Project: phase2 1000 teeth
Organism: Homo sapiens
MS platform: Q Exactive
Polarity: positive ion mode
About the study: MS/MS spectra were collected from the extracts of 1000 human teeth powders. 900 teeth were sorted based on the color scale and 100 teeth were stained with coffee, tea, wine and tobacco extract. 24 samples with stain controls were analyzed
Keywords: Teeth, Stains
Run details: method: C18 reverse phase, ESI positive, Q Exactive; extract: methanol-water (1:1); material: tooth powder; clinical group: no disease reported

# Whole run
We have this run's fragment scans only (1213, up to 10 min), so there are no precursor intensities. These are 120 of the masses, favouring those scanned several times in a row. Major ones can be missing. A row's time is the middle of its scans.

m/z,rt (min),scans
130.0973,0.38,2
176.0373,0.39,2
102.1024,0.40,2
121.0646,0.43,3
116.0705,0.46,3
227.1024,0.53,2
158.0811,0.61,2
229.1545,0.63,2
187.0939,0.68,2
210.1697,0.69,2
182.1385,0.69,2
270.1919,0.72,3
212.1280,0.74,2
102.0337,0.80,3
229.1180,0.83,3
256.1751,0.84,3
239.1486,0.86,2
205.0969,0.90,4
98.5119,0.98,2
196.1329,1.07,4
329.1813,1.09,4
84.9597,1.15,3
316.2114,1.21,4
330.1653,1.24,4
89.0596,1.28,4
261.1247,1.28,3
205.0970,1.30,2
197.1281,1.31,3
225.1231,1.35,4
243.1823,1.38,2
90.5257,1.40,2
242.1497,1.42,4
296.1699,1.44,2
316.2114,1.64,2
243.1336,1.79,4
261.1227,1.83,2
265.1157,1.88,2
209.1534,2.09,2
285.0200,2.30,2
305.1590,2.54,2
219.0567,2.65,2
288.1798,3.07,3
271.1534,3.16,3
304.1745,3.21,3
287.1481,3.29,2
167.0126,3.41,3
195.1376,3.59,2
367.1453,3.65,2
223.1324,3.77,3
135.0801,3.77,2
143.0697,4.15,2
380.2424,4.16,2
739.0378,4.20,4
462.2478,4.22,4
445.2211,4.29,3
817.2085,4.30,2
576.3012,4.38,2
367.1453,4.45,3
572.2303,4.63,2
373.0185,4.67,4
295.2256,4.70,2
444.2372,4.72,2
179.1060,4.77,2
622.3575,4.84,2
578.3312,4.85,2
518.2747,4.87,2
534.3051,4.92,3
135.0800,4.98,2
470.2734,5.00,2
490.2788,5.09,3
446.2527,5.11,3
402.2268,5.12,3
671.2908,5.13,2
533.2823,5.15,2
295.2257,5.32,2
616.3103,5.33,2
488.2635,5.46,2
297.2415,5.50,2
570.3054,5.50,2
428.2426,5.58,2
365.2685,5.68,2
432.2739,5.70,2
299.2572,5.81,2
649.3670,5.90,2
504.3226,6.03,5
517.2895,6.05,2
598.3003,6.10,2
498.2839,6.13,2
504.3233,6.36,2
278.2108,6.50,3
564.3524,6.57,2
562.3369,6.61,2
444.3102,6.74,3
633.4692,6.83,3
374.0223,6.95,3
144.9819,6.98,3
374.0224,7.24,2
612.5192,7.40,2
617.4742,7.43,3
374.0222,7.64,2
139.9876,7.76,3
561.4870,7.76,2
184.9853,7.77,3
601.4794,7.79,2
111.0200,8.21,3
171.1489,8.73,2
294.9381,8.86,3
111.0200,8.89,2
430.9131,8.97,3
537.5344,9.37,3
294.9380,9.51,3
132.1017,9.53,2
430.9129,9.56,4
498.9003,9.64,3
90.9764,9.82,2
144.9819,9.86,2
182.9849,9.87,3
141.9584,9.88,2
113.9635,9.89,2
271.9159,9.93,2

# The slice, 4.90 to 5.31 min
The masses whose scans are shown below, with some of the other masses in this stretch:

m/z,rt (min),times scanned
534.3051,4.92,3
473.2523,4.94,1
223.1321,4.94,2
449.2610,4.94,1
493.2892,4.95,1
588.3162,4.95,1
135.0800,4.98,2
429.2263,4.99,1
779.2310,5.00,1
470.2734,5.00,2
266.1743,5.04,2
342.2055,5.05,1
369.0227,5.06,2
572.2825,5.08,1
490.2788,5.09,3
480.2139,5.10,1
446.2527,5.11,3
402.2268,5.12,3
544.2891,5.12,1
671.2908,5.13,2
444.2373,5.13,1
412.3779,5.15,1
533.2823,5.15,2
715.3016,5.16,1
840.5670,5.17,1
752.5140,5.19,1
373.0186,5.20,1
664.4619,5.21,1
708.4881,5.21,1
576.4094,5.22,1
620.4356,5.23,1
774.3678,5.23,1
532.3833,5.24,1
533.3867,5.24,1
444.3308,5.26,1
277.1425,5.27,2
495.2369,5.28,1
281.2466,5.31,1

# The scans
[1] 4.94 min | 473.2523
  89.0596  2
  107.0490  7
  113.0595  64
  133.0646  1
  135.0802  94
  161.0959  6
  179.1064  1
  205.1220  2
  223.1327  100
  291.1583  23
The ion is C27H37O7+.
Assigned peaks:
  107.0490 C7H7O+
  113.0595 C6H9O2+
  135.0802 C9H11O+
  161.0959 C11H13O+
  223.1327 C13H19O3+
  291.1583 C17H23O4+

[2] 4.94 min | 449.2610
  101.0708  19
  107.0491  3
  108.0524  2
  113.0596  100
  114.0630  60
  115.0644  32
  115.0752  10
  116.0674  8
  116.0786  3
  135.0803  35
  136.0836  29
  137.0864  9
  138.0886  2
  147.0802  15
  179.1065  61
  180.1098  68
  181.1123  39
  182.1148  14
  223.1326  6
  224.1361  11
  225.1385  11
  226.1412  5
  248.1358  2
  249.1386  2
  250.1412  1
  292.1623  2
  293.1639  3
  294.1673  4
Fragments with one fitting formula: 135.0803 C9H11O+, 115.0752 C6H11O2+, 113.0596 C6H9O2+, 101.0708 C4H9N2O+.

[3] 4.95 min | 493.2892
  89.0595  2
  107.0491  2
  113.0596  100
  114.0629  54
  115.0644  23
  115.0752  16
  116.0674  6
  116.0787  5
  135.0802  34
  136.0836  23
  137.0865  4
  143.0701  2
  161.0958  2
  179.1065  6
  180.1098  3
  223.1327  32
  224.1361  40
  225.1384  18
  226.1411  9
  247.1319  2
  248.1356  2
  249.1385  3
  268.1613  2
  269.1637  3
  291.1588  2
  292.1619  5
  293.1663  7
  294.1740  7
Fragments with one fitting formula: 135.0802 C9H11O+, 115.0752 C6H11O2+, 113.0596 C6H9O2+.

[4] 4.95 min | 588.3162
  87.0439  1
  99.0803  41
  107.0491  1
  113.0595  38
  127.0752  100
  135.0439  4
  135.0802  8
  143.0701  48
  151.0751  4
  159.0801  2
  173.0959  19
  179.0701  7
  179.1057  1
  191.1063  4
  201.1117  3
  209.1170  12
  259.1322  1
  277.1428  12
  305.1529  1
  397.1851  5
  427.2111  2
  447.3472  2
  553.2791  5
Ion C32H46NO9+, likely [M+NH4]+ of C32H42O9; structure open.
Assigned peaks:
  99.0803 C6H11O+
  113.0595 C6H9O2+
  127.0752 C7H11O2+
  135.0802 C9H11O+
  143.0701 C7H11O3+
  151.0751 C9H11O2+
  173.0959 C12H13O+
  179.0701 C10H11O3+
  209.1170 C12H17O3+
  277.1428 C16H21O4+
  397.1851 C20H29O8+
  553.2791 C32H41O8+ (loss of H2O + NH3)

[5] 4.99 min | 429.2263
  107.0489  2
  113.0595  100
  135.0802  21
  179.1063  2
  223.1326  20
Ion C25H33O6+, likely [M+H]+ of C25H32O6; structure open.
Candidates for C25H32O6 [M+H]+, with the chance of each:
  C=C(C)C(=O)OCCOc1ccc(C(C)(C)c2ccc(OCCOCCO)cc2)cc1 (in silico), p=15%
  something else, p=85%
Assigned peaks:
  113.0595 C6H9O2+
  135.0802 C9H11O+
  223.1326 C13H19O3+

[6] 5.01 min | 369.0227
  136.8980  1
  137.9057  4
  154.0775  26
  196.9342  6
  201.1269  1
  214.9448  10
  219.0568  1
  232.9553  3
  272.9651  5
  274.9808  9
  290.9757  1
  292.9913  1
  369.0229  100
Likely inorganic or metal-containing ion.

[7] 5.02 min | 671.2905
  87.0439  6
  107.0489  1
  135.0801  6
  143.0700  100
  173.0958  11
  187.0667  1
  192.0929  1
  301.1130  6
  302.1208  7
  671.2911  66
Ranked ion formulas (unconfirmed): C32H47O15+ 0.80. The first would be C32H46O15 as [M+H]+. Under C32H47O15+: assigned ions: 301.1130 C10H21O10+, 173.0958 C12H13O+, 143.0700 C7H11O3+, 135.0801 C9H11O+, 87.0439 C4H7O2+.

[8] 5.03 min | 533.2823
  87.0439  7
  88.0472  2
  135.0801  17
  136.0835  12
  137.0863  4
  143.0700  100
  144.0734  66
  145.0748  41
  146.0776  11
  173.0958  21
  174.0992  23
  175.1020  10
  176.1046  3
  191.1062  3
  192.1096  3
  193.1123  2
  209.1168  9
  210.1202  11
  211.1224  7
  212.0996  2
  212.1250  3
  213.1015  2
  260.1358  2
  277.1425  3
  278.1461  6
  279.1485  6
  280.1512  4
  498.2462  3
Fragments with one fitting formula: 143.0700 C7H11O3+, 87.0439 C4H7O2+.

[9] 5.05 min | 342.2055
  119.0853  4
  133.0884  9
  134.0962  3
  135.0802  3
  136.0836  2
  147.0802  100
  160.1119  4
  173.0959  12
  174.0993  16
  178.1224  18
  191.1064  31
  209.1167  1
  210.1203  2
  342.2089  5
The ion is C21H28NO3+.
Assigned peaks:
  147.0802 C10H11O+
  160.1119 C11H14N+
  173.0959 C12H13O+
  178.1224 C11H16NO+
  191.1064 C12H15O2+
  342.2089 C21H28NO3+ (precursor)

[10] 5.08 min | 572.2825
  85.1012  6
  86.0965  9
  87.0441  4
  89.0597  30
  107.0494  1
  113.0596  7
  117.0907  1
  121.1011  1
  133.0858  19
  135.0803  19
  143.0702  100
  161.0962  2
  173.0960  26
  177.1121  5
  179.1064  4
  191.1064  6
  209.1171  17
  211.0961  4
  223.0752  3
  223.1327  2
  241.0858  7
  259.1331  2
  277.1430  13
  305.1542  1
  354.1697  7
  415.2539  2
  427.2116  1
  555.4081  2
Ion C31H42NO9+, likely [M+NH4]+ of C31H38O9; structure open.
Candidates for C31H38O9 [M+NH4]+, with the chance of each:
  C=C(C)C(=O)OCC(O)COc1ccc(C(C)(C)c2ccc(OCC(COC(=O)C(=C)C)OC(C)=O)cc2)cc1 (in silico), p=11%
  something else, p=89%
Assigned peaks:
  85.1012 C6H13+
  87.0441 C4H7O2+
  113.0596 C6H9O2+
  135.0803 C9H11O+
  143.0702 C7H11O3+
  173.0960 C12H13O+
  179.1064 C11H15O2+
  191.1064 C12H15O2+
  209.1171 C12H17O3+
  241.0858 C15H13O3+
  277.1430 C16H21O4+
  354.1697 C21H24NO4+

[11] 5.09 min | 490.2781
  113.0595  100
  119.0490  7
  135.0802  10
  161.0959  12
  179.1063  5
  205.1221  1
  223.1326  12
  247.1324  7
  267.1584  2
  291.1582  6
Ion C27H40NO7+, likely [M+NH4]+ of C27H36O7; structure open.
Assigned peaks:
  113.0595 C6H9O2+
  119.0490 C8H7O+
  135.0802 C9H11O+
  161.0959 C11H13O+
  179.1063 C11H15O2+
  223.1326 C13H19O3+
  247.1324 C15H19O3+
  291.1582 C17H23O4+

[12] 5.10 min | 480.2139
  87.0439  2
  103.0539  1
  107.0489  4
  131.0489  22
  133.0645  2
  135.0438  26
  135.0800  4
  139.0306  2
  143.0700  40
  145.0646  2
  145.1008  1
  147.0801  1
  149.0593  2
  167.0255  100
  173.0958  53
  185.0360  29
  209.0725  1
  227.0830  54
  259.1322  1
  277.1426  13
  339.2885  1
Ion C25H35ClNO6+, likely [M+NH4]+ of C25H31ClO6; structure open.
Candidates for C25H31ClO6 [M+NH4]+, with the chance of each:
  C=C(C)C(=O)OCC(O)COc1ccc(C(C)(C)c2ccc(OCC(O)CCl)cc2)cc1 (in silico), p=22%
  something else, p=78%
Assigned peaks:
  131.0489 C9H7O+
  135.0438 C8H7O2+
  143.0700 C7H11O3+
  167.0255 C9H8ClO+
  173.0958 C12H13O+
  185.0360 C9H10ClO2+
  227.0830 C12H16ClO2+
  277.1426 C16H21O4+

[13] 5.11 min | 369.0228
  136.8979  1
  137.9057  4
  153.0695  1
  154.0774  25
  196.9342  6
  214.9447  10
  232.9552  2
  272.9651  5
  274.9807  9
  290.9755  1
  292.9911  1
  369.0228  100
Likely inorganic or metal-containing ion.

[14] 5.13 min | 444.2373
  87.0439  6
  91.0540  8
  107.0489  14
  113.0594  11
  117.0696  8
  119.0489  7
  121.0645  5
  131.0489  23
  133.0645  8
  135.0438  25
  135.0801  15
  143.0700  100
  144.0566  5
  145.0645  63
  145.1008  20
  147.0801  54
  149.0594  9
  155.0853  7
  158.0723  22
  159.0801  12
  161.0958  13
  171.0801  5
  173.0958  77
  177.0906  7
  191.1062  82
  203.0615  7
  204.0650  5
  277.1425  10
Tentatively C=C(C)C(=O)OCC(O)COc1ccc(C(C)(C)c2ccc(OCC3CO3)cc2)cc1 or a related isomer (C25H30O6, [M+NH4]+).
Candidates for C25H30O6 [M+NH4]+, with the chance of each:
  C=C(C)C(=O)OCC(O)COc1ccc(C(C)(C)c2ccc(OCC3CO3)cc2)cc1, p=18%
  something else, p=82%
Assigned peaks:
  87.0439 C4H7O2+
  91.0540 C7H7+
  107.0489 C7H7O+
  113.0594 C6H9O2+
  117.0696 C9H9+
  119.0489 C8H7O+
  121.0645 C8H9O+
  131.0489 C9H7O+
  133.0645 C9H9O+
  135.0438 C8H7O2+
  135.0801 C9H11O+
  143.0700 C7H11O3+
  145.0645 C10H9O+
  145.1008 C11H13+
  147.0801 C10H11O+
  149.0594 C9H9O2+
  155.0853 C12H11+
  158.0723 C11H10O+•
  159.0801 C11H11O+
  161.0958 C11H13O+
  171.0801 C12H11O+
  173.0958 C12H13O+
  177.0906 C11H13O2+
  191.1062 C12H15O2+
  204.0650 C11H10NO3+
  277.1425 C16H21O4+

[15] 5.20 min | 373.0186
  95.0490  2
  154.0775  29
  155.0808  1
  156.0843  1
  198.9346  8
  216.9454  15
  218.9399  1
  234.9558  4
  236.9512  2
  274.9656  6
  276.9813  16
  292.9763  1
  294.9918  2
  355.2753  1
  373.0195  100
Likely inorganic or metal-containing ion.

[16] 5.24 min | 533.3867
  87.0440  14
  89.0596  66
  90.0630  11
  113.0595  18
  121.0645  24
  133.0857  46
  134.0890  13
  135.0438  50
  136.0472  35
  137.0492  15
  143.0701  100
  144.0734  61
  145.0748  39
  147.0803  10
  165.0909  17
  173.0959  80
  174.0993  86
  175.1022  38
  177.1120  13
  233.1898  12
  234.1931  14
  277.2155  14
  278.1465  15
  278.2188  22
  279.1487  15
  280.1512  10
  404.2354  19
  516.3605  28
Ion formula probably C28H54NO8+. What was isolated is the M+1 isotope of that ion.

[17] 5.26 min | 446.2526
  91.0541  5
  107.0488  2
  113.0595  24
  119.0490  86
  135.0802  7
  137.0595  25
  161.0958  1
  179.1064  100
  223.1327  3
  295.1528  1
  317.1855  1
Ion C25H36NO6+, likely [M+NH4]+ of C25H32O6; structure open.
Candidates for C25H32O6 [M+NH4]+, with the chance of each:
  C=C(C)C(=O)OCCOCCOc1ccc(C(C)(C)c2ccc(OCCO)cc2)cc1, p=14%
  something else, p=86%
Assigned peaks:
  91.0541 C7H7+
  113.0595 C6H9O2+
  119.0490 C8H7O+
  135.0802 C9H11O+
  137.0595 C8H9O2+
  179.1064 C11H15O2+

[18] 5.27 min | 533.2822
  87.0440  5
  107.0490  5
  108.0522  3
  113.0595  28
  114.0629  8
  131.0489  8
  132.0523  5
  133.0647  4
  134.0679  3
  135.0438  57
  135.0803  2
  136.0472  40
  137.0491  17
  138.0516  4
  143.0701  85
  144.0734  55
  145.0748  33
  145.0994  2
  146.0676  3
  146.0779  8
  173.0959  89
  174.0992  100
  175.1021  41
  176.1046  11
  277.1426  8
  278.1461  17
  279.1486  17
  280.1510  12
Fragments with one fitting formula: 143.0701 C7H11O3+, 113.0595 C6H9O2+, 87.0440 C4H7O2+.

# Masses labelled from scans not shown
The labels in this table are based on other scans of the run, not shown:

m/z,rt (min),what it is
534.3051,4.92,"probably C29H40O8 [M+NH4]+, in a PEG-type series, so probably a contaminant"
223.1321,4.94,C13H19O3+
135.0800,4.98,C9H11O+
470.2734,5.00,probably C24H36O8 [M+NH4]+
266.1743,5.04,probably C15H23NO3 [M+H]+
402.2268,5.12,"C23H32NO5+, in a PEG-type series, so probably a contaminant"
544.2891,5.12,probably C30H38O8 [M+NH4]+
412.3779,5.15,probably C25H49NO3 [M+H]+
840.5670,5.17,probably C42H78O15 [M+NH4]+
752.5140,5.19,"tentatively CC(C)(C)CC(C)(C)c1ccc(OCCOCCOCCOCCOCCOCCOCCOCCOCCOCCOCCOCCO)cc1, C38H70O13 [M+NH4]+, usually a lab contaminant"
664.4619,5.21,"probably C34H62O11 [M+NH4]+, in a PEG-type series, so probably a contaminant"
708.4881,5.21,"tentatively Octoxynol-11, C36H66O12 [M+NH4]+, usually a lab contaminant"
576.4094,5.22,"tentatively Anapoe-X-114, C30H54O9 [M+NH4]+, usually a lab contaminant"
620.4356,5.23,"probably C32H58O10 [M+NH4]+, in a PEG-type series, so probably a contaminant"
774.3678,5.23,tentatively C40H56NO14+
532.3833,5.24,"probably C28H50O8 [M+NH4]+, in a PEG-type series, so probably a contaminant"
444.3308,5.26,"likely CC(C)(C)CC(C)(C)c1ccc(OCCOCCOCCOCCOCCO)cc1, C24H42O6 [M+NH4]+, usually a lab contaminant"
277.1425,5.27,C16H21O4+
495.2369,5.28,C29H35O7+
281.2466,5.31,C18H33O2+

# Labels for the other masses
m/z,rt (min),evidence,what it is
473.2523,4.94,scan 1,C27H37O7+
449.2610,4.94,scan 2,no label
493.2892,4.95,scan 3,no label
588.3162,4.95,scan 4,probably C32H42O9 [M+NH4]+
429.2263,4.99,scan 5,probably C25H32O6 [M+H]+
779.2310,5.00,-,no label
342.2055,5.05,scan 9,C21H28NO3+
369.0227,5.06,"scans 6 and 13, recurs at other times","probably an inorganic or metal-containing ion (perhaps background, or a peak's tail)"
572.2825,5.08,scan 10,probably C31H38O9 [M+NH4]+
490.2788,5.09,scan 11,"probably C27H36O7 [M+NH4]+, in a PEG-type series, so probably a contaminant"
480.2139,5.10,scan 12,probably C25H31ClO6 [M+NH4]+
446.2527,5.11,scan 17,"probably C25H32O6 [M+NH4]+, in a PEG-type series, so probably a contaminant"
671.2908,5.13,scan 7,no label
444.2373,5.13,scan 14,"tentatively C=C(C)C(=O)OCC(O)COc1ccc(C(C)(C)c2ccc(OCC3CO3)cc2)cc1 or an isomer, C25H30O6 [M+NH4]+"
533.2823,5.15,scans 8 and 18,no label
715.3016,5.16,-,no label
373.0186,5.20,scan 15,probably an inorganic or metal-containing ion
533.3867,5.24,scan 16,perhaps an isotope peak of C28H54NO8+